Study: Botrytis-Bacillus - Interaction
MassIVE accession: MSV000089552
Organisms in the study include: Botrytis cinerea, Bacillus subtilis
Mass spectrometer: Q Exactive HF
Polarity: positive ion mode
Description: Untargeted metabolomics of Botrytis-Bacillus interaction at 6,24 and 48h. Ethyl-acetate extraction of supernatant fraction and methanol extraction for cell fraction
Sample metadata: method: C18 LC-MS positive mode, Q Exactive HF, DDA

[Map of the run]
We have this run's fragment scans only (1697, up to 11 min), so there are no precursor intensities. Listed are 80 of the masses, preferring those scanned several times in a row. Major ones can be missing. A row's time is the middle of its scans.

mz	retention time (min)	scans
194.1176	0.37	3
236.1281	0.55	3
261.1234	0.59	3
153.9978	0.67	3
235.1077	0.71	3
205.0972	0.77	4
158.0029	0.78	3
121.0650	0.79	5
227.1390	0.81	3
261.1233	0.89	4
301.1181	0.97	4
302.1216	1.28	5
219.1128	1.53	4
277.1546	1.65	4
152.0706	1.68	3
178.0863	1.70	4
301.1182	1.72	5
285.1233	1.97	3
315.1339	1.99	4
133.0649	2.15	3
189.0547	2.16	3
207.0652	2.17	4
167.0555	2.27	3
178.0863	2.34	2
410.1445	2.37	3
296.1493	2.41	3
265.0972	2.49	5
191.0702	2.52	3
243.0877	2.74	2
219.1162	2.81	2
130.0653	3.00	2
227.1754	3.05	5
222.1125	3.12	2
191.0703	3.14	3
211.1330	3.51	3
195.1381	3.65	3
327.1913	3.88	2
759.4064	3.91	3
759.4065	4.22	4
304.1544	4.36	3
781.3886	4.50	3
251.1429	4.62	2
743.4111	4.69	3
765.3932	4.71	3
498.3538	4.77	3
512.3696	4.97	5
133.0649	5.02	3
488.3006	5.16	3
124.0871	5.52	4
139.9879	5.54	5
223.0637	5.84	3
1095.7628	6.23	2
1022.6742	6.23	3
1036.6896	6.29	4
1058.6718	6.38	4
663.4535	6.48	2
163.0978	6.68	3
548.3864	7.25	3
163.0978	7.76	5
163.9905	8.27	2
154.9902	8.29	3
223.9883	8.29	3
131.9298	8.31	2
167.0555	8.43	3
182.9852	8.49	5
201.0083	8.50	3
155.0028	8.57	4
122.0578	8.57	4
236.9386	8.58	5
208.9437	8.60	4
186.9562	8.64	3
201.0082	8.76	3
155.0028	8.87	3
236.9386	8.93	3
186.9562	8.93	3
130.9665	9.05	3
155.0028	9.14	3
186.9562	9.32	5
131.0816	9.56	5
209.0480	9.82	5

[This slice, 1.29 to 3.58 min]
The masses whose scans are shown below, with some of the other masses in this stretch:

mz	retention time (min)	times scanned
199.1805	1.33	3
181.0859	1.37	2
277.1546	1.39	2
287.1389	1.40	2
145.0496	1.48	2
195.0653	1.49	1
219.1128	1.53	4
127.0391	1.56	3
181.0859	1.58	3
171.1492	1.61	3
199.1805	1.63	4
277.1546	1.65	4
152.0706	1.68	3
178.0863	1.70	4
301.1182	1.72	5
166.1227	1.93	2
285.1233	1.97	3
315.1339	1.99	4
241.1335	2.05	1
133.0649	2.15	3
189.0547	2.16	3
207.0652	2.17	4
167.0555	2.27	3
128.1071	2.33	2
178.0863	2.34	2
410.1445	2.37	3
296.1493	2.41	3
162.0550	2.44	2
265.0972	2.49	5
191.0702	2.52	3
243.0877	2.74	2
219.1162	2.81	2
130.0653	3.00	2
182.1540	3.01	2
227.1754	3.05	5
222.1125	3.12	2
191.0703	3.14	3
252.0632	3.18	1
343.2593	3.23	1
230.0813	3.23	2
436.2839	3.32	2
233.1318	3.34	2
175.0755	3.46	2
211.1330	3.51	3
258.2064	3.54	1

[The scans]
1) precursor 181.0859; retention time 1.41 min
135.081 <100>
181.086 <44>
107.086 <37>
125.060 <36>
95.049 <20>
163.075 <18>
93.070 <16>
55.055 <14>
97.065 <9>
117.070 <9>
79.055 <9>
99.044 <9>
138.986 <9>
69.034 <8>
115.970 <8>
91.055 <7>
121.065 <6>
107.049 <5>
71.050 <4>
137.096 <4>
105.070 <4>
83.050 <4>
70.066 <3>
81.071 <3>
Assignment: Ion formula C10H13O3+; adduct and structure open.
Peak formulas, by exact mass:
181.086 precursor
163.075 C10H11O2+ loss of H2O
137.096 C9H13O+ loss of CO2
135.081 C9H11O+ loss of CH2O2
125.060 C7H9O2+ loss of C3H4O
121.065 C8H9O+ loss of C2H4O2
117.070 C9H9+ loss of CH2O2 + H2O
107.086 C8H11+ loss of C2H2O3
107.049 C7H7O+ loss of C3H6O2
99.044 C5H7O2+ loss of C5H6O
97.065 C6H9O+ loss of C4H4O2
95.049 C6H7O+ loss of C4H6O2
93.070 C7H9+ loss of C3H4O3
91.055 C7H7+ loss of C3H6O3
79.055 C6H7+
71.050 C4H7O+
69.034 C4H5O+
55.055 C4H7+

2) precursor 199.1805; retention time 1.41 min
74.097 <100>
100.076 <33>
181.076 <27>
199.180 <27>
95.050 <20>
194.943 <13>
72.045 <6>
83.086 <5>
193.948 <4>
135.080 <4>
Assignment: C11H23N2O+; most likely C11H22N2O as [M+H]+. No structure assigned. Class: Organic carbonic acids and derivatives.
Peak formulas, by exact mass:
199.180 precursor
100.076 C5H10NO+ loss of C6H13N
95.050 C6H7O+
83.086 C6H11+
74.097 C4H12N+
72.045 C3H6NO+
Chance of each structure for C11H22N2O [M+H]+:
0.27 3-cyclohexyl-1,1-diethylurea, CCN(CC)C(=O)NC1CCCCC1
0.73 other

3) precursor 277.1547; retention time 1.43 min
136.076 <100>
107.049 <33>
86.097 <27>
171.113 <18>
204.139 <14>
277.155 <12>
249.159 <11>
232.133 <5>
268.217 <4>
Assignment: C15H20N2O3, seen as [M+H]+. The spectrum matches Cyclo(Tyr-Leu), CC(C)CC1NC(=O)C(Cc2ccc(O)cc2)NC1=O (MSI level 2). Stereochemistry is not determined. Compound class: Organic acids and derivatives > Carboxylic acids and derivatives.
Peak formulas, by exact mass:
277.155 precursor
232.133 C14H18NO2+ loss of CH3NO
171.113 C8H15N2O2+
136.076 C8H10NO+
107.049 C7H7O+
86.097 C5H12N+

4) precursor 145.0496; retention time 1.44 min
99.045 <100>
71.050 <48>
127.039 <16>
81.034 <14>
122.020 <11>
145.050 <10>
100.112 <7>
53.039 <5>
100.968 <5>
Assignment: Ion formula C6H9O4+; adduct and structure open.
Peak formulas, by exact mass:
145.050 precursor
127.039 C6H7O3+ loss of H2O
99.045 C5H7O2+ loss of CH2O2
81.034 C5H5O+ loss of CH2O2 + H2O
71.050 C4H7O+ loss of C2H2O3
53.039 C4H5+ loss of C2H4O4

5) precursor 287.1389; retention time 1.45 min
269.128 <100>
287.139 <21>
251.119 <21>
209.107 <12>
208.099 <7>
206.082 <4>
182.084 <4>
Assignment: C16H19N2O3+; most likely C16H18N2O3 as [M+H]+. No structure assigned. Class: Harmala alkaloids.
Peak formulas, by exact mass:
287.139 precursor
269.128 C16H17N2O2+ loss of H2O
251.119 C16H15N2O+ loss of 2 H2O
209.107 C14H13N2+ loss of C2H6O3
206.082 C11H12NO3+ loss of C5H7N
Chance of each structure for C16H18N2O3 [M+H]+:
0.11 OCC(O)C(O)CCc1nccc2c1[nH]c1ccccc12 (in silico)
0.89 other

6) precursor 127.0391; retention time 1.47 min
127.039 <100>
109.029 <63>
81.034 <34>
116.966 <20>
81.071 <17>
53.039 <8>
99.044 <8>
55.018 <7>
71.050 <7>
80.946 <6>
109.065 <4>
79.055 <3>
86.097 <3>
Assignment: Ion formula C6H7O3+; adduct and structure open.
Peak formulas, by exact mass:
127.039 precursor
109.029 C6H5O2+ loss of H2O
99.044 C5H7O2+ loss of CO
81.034 C5H5O+ loss of CH2O2
71.050 C4H7O+ loss of C2O2
55.018 C3H3O+ loss of C3H4O2
53.039 C4H5+ loss of C2H2O3

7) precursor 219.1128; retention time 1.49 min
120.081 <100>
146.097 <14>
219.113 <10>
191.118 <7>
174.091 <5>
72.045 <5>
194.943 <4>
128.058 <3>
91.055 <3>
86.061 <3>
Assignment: Ion formula C12H15N2O2+; adduct and structure open. Class: Carboxylic acids and derivatives.
Peak formulas, by exact mass:
219.113 precursor
191.118 C11H15N2O+ loss of CO
174.091 C11H12NO+ loss of CH3NO
146.097 C10H12N+ loss of C2H3NO2
120.081 C8H10N+ loss of C4H5NO2
72.045 C3H6NO+
Chance of each structure for C12H14N2O2 [M+H]+:
0.46 Cyclo(L-Phe-Ala), CC1NC(=O)C(Cc2ccccc2)NC1=O
0.54 other

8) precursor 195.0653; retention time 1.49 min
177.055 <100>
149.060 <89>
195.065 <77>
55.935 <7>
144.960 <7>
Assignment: C10H11O4+; most likely C10H10O4 as [M+H]+. No structure assigned.
Peak formulas, by exact mass:
195.065 precursor
177.055 C10H9O3+ loss of H2O
149.060 C9H9O2+ loss of CH2O2

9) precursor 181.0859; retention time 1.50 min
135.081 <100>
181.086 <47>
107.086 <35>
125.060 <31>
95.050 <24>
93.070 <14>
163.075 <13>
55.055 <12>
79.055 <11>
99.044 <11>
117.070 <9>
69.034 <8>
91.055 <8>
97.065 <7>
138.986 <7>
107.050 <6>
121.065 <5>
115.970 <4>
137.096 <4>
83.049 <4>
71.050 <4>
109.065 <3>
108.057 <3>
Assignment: Ion formula C10H13O3+; adduct and structure open.
Peak formulas, by exact mass:
181.086 precursor
163.075 C10H11O2+ loss of H2O
135.081 C9H11O+ loss of CH2O2
125.060 C7H9O2+ loss of C3H4O
121.065 C8H9O+ loss of C2H4O2
117.070 C9H9+ loss of CH2O2 + H2O
107.086 C8H11+ loss of C2H2O3
107.050 C7H7O+ loss of C3H6O2
99.044 C5H7O2+ loss of C5H6O
97.065 C6H9O+ loss of C4H4O2
95.050 C6H7O+ loss of C4H6O2
93.070 C7H9+ loss of C3H4O3
91.055 C7H7+ loss of C3H6O3
79.055 C6H7+
69.034 C4H5O+
55.055 C4H7+

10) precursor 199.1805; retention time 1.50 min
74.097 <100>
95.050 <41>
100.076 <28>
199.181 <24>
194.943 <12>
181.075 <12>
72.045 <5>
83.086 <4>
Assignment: C11H23N2O+; most likely C11H22N2O as [M+H]+. No structure assigned. Class: Organic carbonic acids and derivatives.
Peak formulas, by exact mass:
199.181 precursor
100.076 C5H10NO+ loss of C6H13N
95.050 C6H7O+
83.086 C6H11+
74.097 C4H12N+
72.045 C3H6NO+
Chance of each structure for C11H22N2O [M+H]+:
0.27 3-cyclohexyl-1,1-diethylurea, CCN(CC)C(=O)NC1CCCCC1
0.73 other

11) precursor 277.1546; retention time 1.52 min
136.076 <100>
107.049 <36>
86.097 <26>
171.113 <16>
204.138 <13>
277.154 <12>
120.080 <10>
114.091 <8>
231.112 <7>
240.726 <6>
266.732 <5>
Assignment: Level 2: Cyclo(Tyr-Leu) | C15H20N2O3 | [M+H]+ | CC(C)CC1NC(=O)C(Cc2ccc(O)cc2)NC1=O No standard was run, so an isomer is possible. (Organic acids and derivatives > Carboxylic acids and derivatives).
Peak formulas, by exact mass:
277.154 precursor
204.138 C13H18NO+ loss of C2H3NO2
171.113 C8H15N2O2+
136.076 C8H10NO+
107.049 C7H7O+
86.097 C5H12N+

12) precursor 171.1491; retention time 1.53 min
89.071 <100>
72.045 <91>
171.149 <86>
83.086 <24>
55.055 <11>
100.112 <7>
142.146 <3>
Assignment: C9H19N2O+; most likely C9H18N2O as [M+H]+. No structure assigned.
Peak formulas, by exact mass:
171.149 precursor
100.112 C6H14N+ loss of C3H5NO
89.071 C3H9N2O+ loss of C6H10
83.086 C6H11+ loss of C3H8N2O
72.045 C3H6NO+ loss of C6H13N
55.055 C4H7+
Chance of each structure for C9H18N2O [M+H]+:
0.28 3-Cyclohexyl-1,1-dimethylurea, CN(C)C(=O)NC1CCCCC1
0.72 other

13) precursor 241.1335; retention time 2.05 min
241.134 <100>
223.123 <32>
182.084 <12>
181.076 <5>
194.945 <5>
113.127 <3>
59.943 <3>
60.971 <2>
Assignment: C15H17N2O+; most likely C15H16N2O as [M+H]+. No structure assigned.
Peak formulas, by exact mass:
241.134 precursor
223.123 C15H15N2+ loss of H2O
182.084 C12H10N2+•
181.076 C12H9N2+ loss of C3H8O
Chance of each structure for C15H16N2O [M+H]+:
0.05 CC(O)CCc1nccc2c1[nH]c1ccccc12 (in silico)
0.04 4-(9H-pyrido[3,4-b]indol-1-yl)butan-1-ol, OCCCCc1nccc2c1[nH]c1ccccc12
0.04 2-methyl-3-(9H-pyrido[3,4-b]indol-1-yl)propan-1-ol, CC(CO)Cc1nccc2c1[nH]c1ccccc12
0.87 other

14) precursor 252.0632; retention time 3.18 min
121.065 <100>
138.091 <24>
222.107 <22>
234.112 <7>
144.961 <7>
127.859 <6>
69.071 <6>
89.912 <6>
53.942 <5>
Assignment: C13H11NNaO3+; most likely C13H11NO3 as [M+Na]+. No structure assigned. This ion alone may not settle the call.
Peak formulas, by exact mass:
121.065 C8H9O+

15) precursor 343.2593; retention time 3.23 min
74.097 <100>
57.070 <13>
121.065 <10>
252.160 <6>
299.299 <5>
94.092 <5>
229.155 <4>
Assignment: Ion formula C18H35N2O4+; adduct and structure open.
Peak formulas, by exact mass:
121.065 C8H9O+
74.097 C4H12N+
57.070 C4H9+

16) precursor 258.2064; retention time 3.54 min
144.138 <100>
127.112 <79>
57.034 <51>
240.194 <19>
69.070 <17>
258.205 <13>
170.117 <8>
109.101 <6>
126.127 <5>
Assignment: C14H28NO3+; most likely C14H27NO3 as [M+H]+. No structure assigned.
Peak formulas, by exact mass:
258.205 precursor
170.117 C9H16NO2+ loss of C5H12O
144.138 C8H18NO+
127.112 C8H15O+
109.101 C8H13+
69.070 C5H9+
57.034 C3H5O+

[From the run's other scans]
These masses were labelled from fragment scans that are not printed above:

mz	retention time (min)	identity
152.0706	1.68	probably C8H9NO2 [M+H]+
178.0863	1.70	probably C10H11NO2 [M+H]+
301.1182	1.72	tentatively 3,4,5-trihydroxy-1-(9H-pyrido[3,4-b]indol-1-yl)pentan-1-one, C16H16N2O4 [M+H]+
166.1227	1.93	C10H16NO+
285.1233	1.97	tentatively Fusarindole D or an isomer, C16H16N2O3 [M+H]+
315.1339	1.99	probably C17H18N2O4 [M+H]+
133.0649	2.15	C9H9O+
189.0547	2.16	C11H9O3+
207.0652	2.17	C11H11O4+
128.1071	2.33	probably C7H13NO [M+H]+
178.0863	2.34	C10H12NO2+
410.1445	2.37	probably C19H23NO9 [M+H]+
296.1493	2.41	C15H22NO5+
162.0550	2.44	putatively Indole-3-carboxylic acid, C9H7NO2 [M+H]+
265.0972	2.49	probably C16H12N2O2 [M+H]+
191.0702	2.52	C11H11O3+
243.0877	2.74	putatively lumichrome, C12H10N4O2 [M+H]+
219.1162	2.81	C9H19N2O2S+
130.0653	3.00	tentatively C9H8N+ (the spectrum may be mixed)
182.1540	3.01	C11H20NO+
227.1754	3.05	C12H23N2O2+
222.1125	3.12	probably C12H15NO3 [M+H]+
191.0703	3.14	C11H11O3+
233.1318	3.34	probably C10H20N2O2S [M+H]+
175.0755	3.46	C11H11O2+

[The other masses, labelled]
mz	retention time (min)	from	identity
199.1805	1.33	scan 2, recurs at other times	probably C11H22N2O [M+H]+ (perhaps background, or a peak's tail)
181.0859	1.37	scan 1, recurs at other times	C10H13O3+ (perhaps background, or a peak's tail)
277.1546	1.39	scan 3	putatively Cyclo(Tyr-Leu) or an isomer, C15H20N2O3 [M+H]+
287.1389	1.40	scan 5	probably C16H18N2O3 [M+H]+
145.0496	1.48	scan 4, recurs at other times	C6H9O4+ (perhaps background, or a peak's tail)
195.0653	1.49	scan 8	probably C10H10O4 [M+H]+
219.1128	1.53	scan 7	C12H15N2O2+
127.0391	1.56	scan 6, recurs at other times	C6H7O3+ (perhaps background, or a peak's tail)
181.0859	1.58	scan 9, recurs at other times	C10H13O3+ (perhaps background, or a peak's tail)
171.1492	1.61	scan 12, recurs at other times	probably C9H18N2O [M+H]+ (perhaps background, or a peak's tail)
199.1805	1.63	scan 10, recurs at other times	probably C11H22N2O [M+H]+ (perhaps background, or a peak's tail)
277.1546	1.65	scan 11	putatively Cyclo(Tyr-Leu) or an isomer, C15H20N2O3 [M+H]+
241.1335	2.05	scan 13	probably C15H16N2O [M+H]+
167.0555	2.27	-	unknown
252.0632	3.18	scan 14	probably C13H11NO3 [M+Na]+
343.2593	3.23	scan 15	C18H35N2O4+
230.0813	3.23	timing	probably [M+H]+ of the molecule that gives 252.0632 (C13H11NO3)
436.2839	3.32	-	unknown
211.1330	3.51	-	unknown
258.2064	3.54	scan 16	probably C14H27NO3 [M+H]+

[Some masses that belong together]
- At 3.18 min, 2 masses probably come from one molecule, C13H11NO3: 252.0632 [M+Na]+ and 230.0813 [M+H]+.